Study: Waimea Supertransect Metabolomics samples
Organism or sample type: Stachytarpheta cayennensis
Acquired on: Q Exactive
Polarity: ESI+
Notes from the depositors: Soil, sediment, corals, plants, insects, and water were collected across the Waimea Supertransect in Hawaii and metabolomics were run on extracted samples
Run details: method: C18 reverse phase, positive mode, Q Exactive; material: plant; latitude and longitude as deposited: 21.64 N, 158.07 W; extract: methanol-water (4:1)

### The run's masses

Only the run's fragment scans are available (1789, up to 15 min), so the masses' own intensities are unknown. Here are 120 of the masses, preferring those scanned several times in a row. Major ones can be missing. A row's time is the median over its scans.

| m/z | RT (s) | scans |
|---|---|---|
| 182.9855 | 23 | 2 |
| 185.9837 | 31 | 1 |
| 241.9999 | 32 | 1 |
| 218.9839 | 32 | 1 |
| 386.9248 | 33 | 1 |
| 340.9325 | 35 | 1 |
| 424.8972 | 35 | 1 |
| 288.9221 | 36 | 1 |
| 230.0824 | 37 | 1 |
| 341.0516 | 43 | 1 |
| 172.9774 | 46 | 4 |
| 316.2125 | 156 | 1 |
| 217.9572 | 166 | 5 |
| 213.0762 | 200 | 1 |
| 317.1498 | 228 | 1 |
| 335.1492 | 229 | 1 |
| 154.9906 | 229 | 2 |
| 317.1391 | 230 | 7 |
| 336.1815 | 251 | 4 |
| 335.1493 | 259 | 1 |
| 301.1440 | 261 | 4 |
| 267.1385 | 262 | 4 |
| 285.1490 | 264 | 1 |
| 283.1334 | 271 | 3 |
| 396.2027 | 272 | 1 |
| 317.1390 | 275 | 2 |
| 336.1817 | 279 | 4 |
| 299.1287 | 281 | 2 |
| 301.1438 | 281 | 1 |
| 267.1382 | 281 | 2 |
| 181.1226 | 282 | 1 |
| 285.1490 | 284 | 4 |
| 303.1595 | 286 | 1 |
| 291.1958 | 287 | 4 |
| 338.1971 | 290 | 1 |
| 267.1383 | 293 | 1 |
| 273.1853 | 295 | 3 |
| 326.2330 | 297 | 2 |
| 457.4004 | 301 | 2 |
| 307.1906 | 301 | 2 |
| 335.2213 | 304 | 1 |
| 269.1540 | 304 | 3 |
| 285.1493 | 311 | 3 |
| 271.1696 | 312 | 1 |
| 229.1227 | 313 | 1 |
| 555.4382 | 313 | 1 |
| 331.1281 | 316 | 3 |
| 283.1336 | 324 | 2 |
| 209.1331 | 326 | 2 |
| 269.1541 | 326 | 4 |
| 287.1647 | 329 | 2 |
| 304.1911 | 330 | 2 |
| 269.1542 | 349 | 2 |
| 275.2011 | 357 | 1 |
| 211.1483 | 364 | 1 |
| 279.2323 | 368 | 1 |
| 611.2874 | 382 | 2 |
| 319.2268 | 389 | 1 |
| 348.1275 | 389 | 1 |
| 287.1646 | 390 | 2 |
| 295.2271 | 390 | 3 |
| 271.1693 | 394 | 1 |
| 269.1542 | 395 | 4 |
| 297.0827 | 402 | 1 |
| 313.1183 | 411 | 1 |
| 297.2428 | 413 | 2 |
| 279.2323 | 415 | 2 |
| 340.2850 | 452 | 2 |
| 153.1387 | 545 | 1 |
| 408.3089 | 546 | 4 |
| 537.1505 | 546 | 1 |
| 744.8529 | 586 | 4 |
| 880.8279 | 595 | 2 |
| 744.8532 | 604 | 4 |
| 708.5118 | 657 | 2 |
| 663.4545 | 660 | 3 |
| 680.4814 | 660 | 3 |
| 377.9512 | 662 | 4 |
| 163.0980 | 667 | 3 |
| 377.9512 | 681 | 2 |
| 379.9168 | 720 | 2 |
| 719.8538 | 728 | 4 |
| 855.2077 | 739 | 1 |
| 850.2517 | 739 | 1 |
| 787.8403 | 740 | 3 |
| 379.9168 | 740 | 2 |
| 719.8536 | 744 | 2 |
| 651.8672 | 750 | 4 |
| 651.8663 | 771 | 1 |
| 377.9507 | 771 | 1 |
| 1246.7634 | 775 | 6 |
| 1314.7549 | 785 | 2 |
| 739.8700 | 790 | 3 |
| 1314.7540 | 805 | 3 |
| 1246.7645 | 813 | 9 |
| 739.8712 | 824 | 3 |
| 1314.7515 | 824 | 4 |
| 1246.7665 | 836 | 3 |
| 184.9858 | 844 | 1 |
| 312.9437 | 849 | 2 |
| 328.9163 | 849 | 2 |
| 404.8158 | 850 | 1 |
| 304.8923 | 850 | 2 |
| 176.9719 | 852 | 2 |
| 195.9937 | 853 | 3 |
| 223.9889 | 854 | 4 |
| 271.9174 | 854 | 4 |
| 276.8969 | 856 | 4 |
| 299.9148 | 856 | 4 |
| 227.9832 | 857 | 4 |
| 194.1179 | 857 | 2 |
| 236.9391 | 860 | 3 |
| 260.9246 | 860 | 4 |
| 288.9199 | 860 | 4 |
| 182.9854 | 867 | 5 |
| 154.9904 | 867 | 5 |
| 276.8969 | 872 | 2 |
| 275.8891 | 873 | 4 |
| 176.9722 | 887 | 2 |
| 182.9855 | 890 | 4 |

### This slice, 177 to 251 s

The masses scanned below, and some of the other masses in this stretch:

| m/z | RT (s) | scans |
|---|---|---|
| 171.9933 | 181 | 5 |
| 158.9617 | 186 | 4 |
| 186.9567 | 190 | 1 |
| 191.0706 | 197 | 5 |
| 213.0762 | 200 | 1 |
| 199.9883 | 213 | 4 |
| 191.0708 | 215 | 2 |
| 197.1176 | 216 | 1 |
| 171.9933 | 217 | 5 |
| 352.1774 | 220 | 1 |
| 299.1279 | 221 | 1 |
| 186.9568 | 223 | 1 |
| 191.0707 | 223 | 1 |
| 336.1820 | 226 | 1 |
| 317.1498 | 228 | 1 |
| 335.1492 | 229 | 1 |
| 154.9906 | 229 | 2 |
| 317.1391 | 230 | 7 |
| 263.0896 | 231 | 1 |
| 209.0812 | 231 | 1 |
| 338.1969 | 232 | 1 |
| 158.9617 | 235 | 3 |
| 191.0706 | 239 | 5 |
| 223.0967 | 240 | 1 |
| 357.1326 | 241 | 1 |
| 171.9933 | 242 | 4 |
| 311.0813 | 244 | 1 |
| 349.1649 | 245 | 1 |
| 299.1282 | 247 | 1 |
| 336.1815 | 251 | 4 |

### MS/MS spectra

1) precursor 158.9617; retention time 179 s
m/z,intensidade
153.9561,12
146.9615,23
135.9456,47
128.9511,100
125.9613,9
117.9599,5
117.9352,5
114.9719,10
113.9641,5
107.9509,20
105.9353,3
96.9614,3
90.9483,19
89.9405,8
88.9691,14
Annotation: Likely salt cluster ion.

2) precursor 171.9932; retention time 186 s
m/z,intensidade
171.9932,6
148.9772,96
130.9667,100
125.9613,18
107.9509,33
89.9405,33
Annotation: Likely inorganic or metal-containing ion.

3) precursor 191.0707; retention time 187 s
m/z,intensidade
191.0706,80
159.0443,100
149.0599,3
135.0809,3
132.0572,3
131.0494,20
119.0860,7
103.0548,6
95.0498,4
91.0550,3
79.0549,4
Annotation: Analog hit: Sinapyl alcohol | COc1cc(C=CCO)cc(OC)c1O | [M+H-H2O]+ | delta -2.0157 | -H2. That gives C11H11O3+. The scaffold is a hypothesis.
Fragment ions:
  191.0706: C11H11O3+ precursor
  159.0443: C10H7O2+ loss of CH4O
  149.0599: C9H9O2+ loss of C2H2O
  135.0809: C9H11O+ loss of C2O2
  131.0494: C9H7O+ loss of C2H4O2
  119.0860: C9H11+ loss of C2O3
  103.0548: C8H7+ loss of C3H4O3
  95.0498: C6H7O+ loss of C5H4O2
  91.0550: C7H7+
  79.0549: C6H7+

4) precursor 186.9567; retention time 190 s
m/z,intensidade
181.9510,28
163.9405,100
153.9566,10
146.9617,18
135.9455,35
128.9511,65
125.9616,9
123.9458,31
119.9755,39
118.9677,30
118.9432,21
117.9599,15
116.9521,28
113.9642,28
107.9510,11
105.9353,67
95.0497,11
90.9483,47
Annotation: Likely inorganic or metal-containing ion.

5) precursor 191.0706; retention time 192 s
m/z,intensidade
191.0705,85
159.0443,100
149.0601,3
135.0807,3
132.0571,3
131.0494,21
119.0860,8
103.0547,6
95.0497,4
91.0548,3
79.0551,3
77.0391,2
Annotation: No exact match. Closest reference: Sinapyl alcohol, COc1cc(C=CCO)cc(OC)c1O ([M+H-H2O]+ 193.0859), shifted by -2.0157 (-H2). That gives C11H11O3+. The scaffold is a hypothesis.
Fragment ions:
  191.0705: C11H11O3+ precursor
  159.0443: C10H7O2+ loss of CH4O
  149.0601: C9H9O2+ loss of C2H2O
  135.0807: C9H11O+ loss of C2O2
  131.0494: C9H7O+ loss of C2H4O2
  119.0860: C9H11+ loss of C2O3
  103.0547: C8H7+ loss of C3H4O3
  95.0497: C6H7O+ loss of C5H4O2
  91.0548: C7H7+
  79.0551: C6H7+
  77.0391: C6H5+

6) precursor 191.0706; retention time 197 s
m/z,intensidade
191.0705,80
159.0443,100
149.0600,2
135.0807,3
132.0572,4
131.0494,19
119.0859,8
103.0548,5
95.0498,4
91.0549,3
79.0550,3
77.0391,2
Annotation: The ion is C11H11O3+.
Fragment ions:
  191.0705: C11H11O3+ precursor
  159.0443: C10H7O2+ loss of CH4O
  131.0494: C9H7O+ loss of C2H4O2
  119.0859: C9H11+ loss of C2O3
  103.0548: C8H7+ loss of C3H4O3

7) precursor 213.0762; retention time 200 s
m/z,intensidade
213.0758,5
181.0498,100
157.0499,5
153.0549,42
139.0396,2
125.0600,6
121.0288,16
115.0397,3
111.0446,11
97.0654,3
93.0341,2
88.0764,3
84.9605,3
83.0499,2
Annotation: C10H13O5+; most likely C10H12O5 as [M+H]+. No structure assigned.
Fragment ions:
  213.0758: C10H13O5+ precursor
  181.0498: C9H9O4+ loss of CH4O
  157.0499: C7H9O4+ loss of C3H4O
  153.0549: C8H9O3+ loss of C2H4O2
  125.0600: C7H9O2+ loss of C3H4O3
  121.0288: C7H5O2+ loss of C3H8O3
  111.0446: C6H7O2+

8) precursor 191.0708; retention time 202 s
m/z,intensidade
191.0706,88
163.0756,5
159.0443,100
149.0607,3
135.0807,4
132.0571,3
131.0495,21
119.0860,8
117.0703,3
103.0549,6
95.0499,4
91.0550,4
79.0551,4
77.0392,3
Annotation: The ion is C11H11O3+.
Fragment ions:
  191.0706: C11H11O3+ precursor
  163.0756: C10H11O2+ loss of CO
  159.0443: C10H7O2+ loss of CH4O
  135.0807: C9H11O+ loss of C2O2
  131.0495: C9H7O+ loss of C2H4O2
  119.0860: C9H11+ loss of C2O3
  103.0549: C8H7+ loss of C3H4O3

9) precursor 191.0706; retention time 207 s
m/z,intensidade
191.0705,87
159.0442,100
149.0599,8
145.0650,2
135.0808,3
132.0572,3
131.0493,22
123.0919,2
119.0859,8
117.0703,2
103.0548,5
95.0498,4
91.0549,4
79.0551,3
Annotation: The ion is C11H11O3+.
Fragment ions:
  191.0705: C11H11O3+ precursor
  159.0442: C10H7O2+ loss of CH4O
  149.0599: C9H9O2+ loss of C2H2O
  131.0493: C9H7O+ loss of C2H4O2
  119.0859: C9H11+ loss of C2O3
  103.0548: C8H7+ loss of C3H4O3

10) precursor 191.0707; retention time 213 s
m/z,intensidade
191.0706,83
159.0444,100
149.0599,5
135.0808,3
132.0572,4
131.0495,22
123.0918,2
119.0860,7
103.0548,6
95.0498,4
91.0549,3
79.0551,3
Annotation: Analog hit: Sinapyl alcohol | COc1cc(C=CCO)cc(OC)c1O | [M+H-H2O]+ | delta -2.0157 | -H2. That gives C11H11O3+. The formula is firmer than the structure.
Fragment ions:
  191.0706: C11H11O3+ precursor
  159.0444: C10H7O2+ loss of CH4O
  149.0599: C9H9O2+ loss of C2H2O
  135.0808: C9H11O+ loss of C2O2
  131.0495: C9H7O+ loss of C2H4O2
  119.0860: C9H11+ loss of C2O3
  103.0548: C8H7+ loss of C3H4O3
  95.0498: C6H7O+ loss of C5H4O2
  91.0549: C7H7+
  79.0551: C6H7+

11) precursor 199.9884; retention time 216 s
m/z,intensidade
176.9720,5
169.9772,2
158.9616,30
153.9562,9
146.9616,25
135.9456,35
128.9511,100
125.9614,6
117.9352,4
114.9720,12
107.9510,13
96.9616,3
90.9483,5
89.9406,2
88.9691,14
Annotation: Likely inorganic or metal-containing ion.

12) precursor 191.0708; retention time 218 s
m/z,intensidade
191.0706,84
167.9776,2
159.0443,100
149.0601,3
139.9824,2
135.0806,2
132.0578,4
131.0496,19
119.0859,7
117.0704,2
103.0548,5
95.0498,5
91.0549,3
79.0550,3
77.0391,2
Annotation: The ion is C11H11O3+.
Fragment ions:
  191.0706: C11H11O3+ precursor
  159.0443: C10H7O2+ loss of CH4O
  131.0496: C9H7O+ loss of C2H4O2
  119.0859: C9H11+ loss of C2O3
  103.0548: C8H7+ loss of C3H4O3
  95.0498: C6H7O+ loss of C5H4O2

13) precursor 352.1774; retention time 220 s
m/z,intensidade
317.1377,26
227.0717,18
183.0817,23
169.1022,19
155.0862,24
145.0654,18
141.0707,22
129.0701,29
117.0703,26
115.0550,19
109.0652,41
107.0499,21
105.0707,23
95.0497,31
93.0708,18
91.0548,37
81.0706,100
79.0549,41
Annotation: Best ion formula, uncertain: C18H26NO6+. This spectrum alone may not be enough to confirm it.
Fragment ions:
  183.0817: C13H11O+
  169.1022: C13H13+
  155.0862: C12H11+
  145.0654: C10H9O+
  141.0707: C11H9+
  129.0701: C10H9+
  117.0703: C9H9+
  115.0550: C9H7+
  109.0652: C7H9O+
  107.0499: C7H7O+
  105.0707: C8H9+
  95.0497: C6H7O+
  93.0708: C7H9+
  91.0548: C7H7+
  81.0706: C6H9+
  79.0549: C6H7+

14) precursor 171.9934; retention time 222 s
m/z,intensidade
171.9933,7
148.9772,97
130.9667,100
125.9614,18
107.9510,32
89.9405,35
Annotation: Likely inorganic or metal-containing ion.

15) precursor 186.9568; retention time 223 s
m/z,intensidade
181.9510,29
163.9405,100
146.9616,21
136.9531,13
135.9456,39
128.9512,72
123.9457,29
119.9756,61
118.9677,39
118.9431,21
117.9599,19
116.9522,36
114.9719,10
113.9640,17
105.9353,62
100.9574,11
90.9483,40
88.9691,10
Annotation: Likely inorganic or metal-containing ion.

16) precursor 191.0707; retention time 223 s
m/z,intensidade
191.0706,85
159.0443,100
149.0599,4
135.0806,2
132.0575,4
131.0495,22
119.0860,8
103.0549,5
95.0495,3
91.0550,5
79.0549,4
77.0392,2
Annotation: Level 3: related to the [M+H-H2O]+ ion of Sinapyl alcohol, COc1cc(C=CCO)cc(OC)c1O, with -H2 (-2.0157 Da). That gives C11H11O3+. Treat the relationship as a lead only.
Fragment ions:
  191.0706: C11H11O3+ precursor
  159.0443: C10H7O2+ loss of CH4O
  149.0599: C9H9O2+ loss of C2H2O
  135.0806: C9H11O+ loss of C2O2
  131.0495: C9H7O+ loss of C2H4O2
  119.0860: C9H11+ loss of C2O3
  103.0549: C8H7+ loss of C3H4O3
  95.0495: C6H7O+ loss of C5H4O2
  91.0550: C7H7+
  79.0549: C6H7+
  77.0392: C6H5+

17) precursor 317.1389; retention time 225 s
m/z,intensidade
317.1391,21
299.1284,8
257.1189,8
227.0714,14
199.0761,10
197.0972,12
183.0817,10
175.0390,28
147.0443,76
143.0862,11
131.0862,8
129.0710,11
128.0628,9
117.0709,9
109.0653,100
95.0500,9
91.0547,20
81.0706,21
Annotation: The ion is C18H21O5+.
Fragment ions:
  317.1391: C18H21O5+ precursor
  299.1284: C18H19O4+ loss of H2O
  257.1189: C16H17O3+ loss of C2H4O2
  227.0714: C14H11O3+ loss of C4H10O2
  199.0761: C13H11O2+
  197.0972: C14H13O+
  183.0817: C13H11O+
  175.0390: C10H7O3+
  147.0443: C9H7O2+
  143.0862: C11H11+
  131.0862: C10H11+
  129.0710: C10H9+
  117.0709: C9H9+
  109.0653: C7H9O+
  95.0500: C6H7O+
  91.0547: C7H7+
  81.0706: C6H9+

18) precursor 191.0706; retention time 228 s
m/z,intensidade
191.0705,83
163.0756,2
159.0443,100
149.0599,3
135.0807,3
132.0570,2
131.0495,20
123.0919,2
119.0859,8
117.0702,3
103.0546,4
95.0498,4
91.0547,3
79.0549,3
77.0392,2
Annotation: The ion is C11H11O3+.
Fragment ions:
  191.0705: C11H11O3+ precursor
  159.0443: C10H7O2+ loss of CH4O
  131.0495: C9H7O+ loss of C2H4O2
  119.0859: C9H11+ loss of C2O3
  103.0546: C8H7+ loss of C3H4O3
  95.0498: C6H7O+ loss of C5H4O2

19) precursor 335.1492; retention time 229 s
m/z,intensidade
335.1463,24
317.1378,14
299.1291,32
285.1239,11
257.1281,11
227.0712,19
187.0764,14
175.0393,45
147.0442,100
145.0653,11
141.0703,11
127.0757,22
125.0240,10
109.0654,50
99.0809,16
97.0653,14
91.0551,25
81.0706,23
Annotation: The ion is C18H23O6+. A better scan would help confirm this.
Fragment ions:
  299.1291: C18H19O4+ loss of 2 H2O
  187.0764: C12H11O2+
  175.0393: C10H7O3+
  147.0442: C9H7O2+
  145.0653: C10H9O+
  141.0703: C11H9+
  127.0757: C7H11O2+
  125.0240: C6H5O3+
  109.0654: C7H9O+
  99.0809: C6H11O+
  97.0653: C6H9O+
  91.0551: C7H7+
  81.0706: C6H9+

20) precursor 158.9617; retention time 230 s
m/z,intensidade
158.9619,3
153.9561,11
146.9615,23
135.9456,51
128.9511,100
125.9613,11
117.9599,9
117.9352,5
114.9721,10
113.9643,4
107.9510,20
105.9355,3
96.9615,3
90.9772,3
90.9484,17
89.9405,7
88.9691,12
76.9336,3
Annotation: Likely salt cluster ion.

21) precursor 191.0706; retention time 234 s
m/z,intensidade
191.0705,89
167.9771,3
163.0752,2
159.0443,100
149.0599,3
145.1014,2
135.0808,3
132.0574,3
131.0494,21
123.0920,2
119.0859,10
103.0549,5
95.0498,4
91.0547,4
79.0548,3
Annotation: The ion is C11H11O3+.
Fragment ions:
  191.0705: C11H11O3+ precursor
  159.0443: C10H7O2+ loss of CH4O
  131.0494: C9H7O+ loss of C2H4O2
  119.0859: C9H11+ loss of C2O3
  103.0549: C8H7+ loss of C3H4O3
  95.0498: C6H7O+ loss of C5H4O2
  91.0547: C7H7+

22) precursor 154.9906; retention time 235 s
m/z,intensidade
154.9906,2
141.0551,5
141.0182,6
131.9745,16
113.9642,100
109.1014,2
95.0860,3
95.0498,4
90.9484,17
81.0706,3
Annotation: Likely iron adduct ion: FeC4H7N2O+.

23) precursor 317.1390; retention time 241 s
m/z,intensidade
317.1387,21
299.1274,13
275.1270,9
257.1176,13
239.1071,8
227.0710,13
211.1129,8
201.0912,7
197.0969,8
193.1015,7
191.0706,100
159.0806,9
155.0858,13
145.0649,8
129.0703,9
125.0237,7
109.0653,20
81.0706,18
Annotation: The ion is C18H21O5+.
Fragment ions:
  317.1387: C18H21O5+ precursor
  257.1176: C16H17O3+ loss of C2H4O2
  239.1071: C16H15O2+ loss of C2H6O3
  227.0710: C14H11O3+ loss of C4H10O2
  211.1129: C15H15O+
  201.0912: C13H13O2+
  197.0969: C14H13O+
  193.1015: C15H13+
  191.0706: C11H11O3+
  159.0806: C11H11O+
  155.0858: C12H11+
  145.0649: C10H9O+
  129.0703: C10H9+
  125.0237: C6H5O3+
  109.0653: C7H9O+
  81.0706: C6H9+

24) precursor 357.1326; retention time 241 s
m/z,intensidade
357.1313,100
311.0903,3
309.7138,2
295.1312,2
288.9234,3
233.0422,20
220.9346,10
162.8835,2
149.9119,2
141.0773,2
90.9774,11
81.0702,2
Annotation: No confident match or formula.

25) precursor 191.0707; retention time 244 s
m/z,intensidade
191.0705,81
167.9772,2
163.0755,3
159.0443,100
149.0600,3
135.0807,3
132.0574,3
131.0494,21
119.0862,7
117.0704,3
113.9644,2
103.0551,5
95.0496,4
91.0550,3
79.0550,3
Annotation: The ion is C11H11O3+.
Fragment ions:
  191.0705: C11H11O3+ precursor
  159.0443: C10H7O2+ loss of CH4O
  131.0494: C9H7O+ loss of C2H4O2
  119.0862: C9H11+ loss of C2O3
  103.0551: C8H7+ loss of C3H4O3
  95.0496: C6H7O+ loss of C5H4O2

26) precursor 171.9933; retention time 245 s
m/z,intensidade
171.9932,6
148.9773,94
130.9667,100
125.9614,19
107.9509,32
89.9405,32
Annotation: Likely inorganic or metal-containing ion.

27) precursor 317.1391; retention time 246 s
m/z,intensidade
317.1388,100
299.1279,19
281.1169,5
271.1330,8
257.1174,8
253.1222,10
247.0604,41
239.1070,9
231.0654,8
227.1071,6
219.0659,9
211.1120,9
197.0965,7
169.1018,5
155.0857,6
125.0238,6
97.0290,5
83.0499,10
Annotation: The ion is C18H21O5+.
Fragment ions:
  317.1388: C18H21O5+ precursor
  299.1279: C18H19O4+ loss of H2O
  271.1330: C17H19O3+ loss of CH2O2
  257.1174: C16H17O3+ loss of C2H4O2
  247.0604: C13H11O5+ loss of C5H10
  239.1070: C16H15O2+ loss of C2H6O3
  231.0654: C13H11O4+ loss of C5H10O
  227.1071: C15H15O2+ loss of C3H6O3
  219.0659: C12H11O4+ loss of C6H10O
  211.1120: C15H15O+
  197.0965: C14H13O+
  169.1018: C13H13+
  155.0857: C12H11+
  125.0238: C6H5O3+
  97.0290: C5H5O2+
  83.0499: C5H7O+

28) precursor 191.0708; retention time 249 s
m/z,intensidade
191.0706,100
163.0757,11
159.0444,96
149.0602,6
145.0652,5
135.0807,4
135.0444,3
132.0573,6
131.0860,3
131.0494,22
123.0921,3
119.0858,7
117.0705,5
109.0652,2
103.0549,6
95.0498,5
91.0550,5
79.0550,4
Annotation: The ion is C11H11O3+.
Fragment ions:
  191.0706: C11H11O3+ precursor
  163.0757: C10H11O2+ loss of CO
  159.0444: C10H7O2+ loss of CH4O
  149.0602: C9H9O2+ loss of C2H2O
  145.0652: C10H9O+ loss of CH2O2
  135.0807: C9H11O+ loss of C2O2
  131.0494: C9H7O+ loss of C2H4O2
  119.0858: C9H11+ loss of C2O3
  117.0705: C9H9+ loss of C2H2O3
  103.0549: C8H7+ loss of C3H4O3
  95.0498: C6H7O+ loss of C5H4O2
  91.0550: C7H7+
  79.0550: C6H7+

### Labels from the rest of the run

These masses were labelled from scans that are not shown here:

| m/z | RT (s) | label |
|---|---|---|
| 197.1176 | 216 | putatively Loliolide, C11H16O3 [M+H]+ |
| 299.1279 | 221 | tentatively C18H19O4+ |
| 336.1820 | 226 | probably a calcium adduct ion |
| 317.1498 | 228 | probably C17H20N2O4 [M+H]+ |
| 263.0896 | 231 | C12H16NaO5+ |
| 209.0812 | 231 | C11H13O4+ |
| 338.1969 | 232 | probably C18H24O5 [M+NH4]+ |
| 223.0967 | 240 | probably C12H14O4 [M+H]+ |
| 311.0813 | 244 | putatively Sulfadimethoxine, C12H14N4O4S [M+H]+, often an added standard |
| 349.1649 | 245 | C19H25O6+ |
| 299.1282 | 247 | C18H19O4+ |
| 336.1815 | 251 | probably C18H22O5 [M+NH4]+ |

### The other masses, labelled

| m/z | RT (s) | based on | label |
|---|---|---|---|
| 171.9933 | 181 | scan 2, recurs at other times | probably an inorganic or metal-containing ion (perhaps background, or a peak's tail) |
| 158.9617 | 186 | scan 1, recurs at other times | probably a salt cluster ion (perhaps background, or a peak's tail) |
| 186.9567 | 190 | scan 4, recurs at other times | probably an inorganic or metal-containing ion (perhaps background, or a peak's tail) |
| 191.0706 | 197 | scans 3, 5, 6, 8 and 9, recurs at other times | C11H11O3+ (perhaps background, or a peak's tail) |
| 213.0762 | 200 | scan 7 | probably C10H12O5 [M+H]+ |
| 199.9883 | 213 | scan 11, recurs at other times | probably an inorganic or metal-containing ion (perhaps background, or a peak's tail) |
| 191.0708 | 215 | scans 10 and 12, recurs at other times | C11H11O3+ (perhaps background, or a peak's tail) |
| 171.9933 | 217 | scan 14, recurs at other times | probably an inorganic or metal-containing ion (perhaps background, or a peak's tail) |
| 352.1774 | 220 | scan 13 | tentatively C18H26NO6+ |
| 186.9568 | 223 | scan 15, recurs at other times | probably an inorganic or metal-containing ion (perhaps background, or a peak's tail) |
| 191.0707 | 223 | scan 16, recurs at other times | C11H11O3+ (perhaps background, or a peak's tail) |
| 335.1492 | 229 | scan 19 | probably C18H23O6+ |
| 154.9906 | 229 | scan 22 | probably an iron adduct ion |
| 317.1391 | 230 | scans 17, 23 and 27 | C18H21O5+ |
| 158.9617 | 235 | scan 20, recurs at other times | probably a salt cluster ion (perhaps background, or a peak's tail) |
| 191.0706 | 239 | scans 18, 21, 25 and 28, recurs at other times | C11H11O3+ (perhaps background, or a peak's tail) |
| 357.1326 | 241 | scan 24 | no label |
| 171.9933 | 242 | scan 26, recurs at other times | probably an inorganic or metal-containing ion (perhaps background, or a peak's tail) |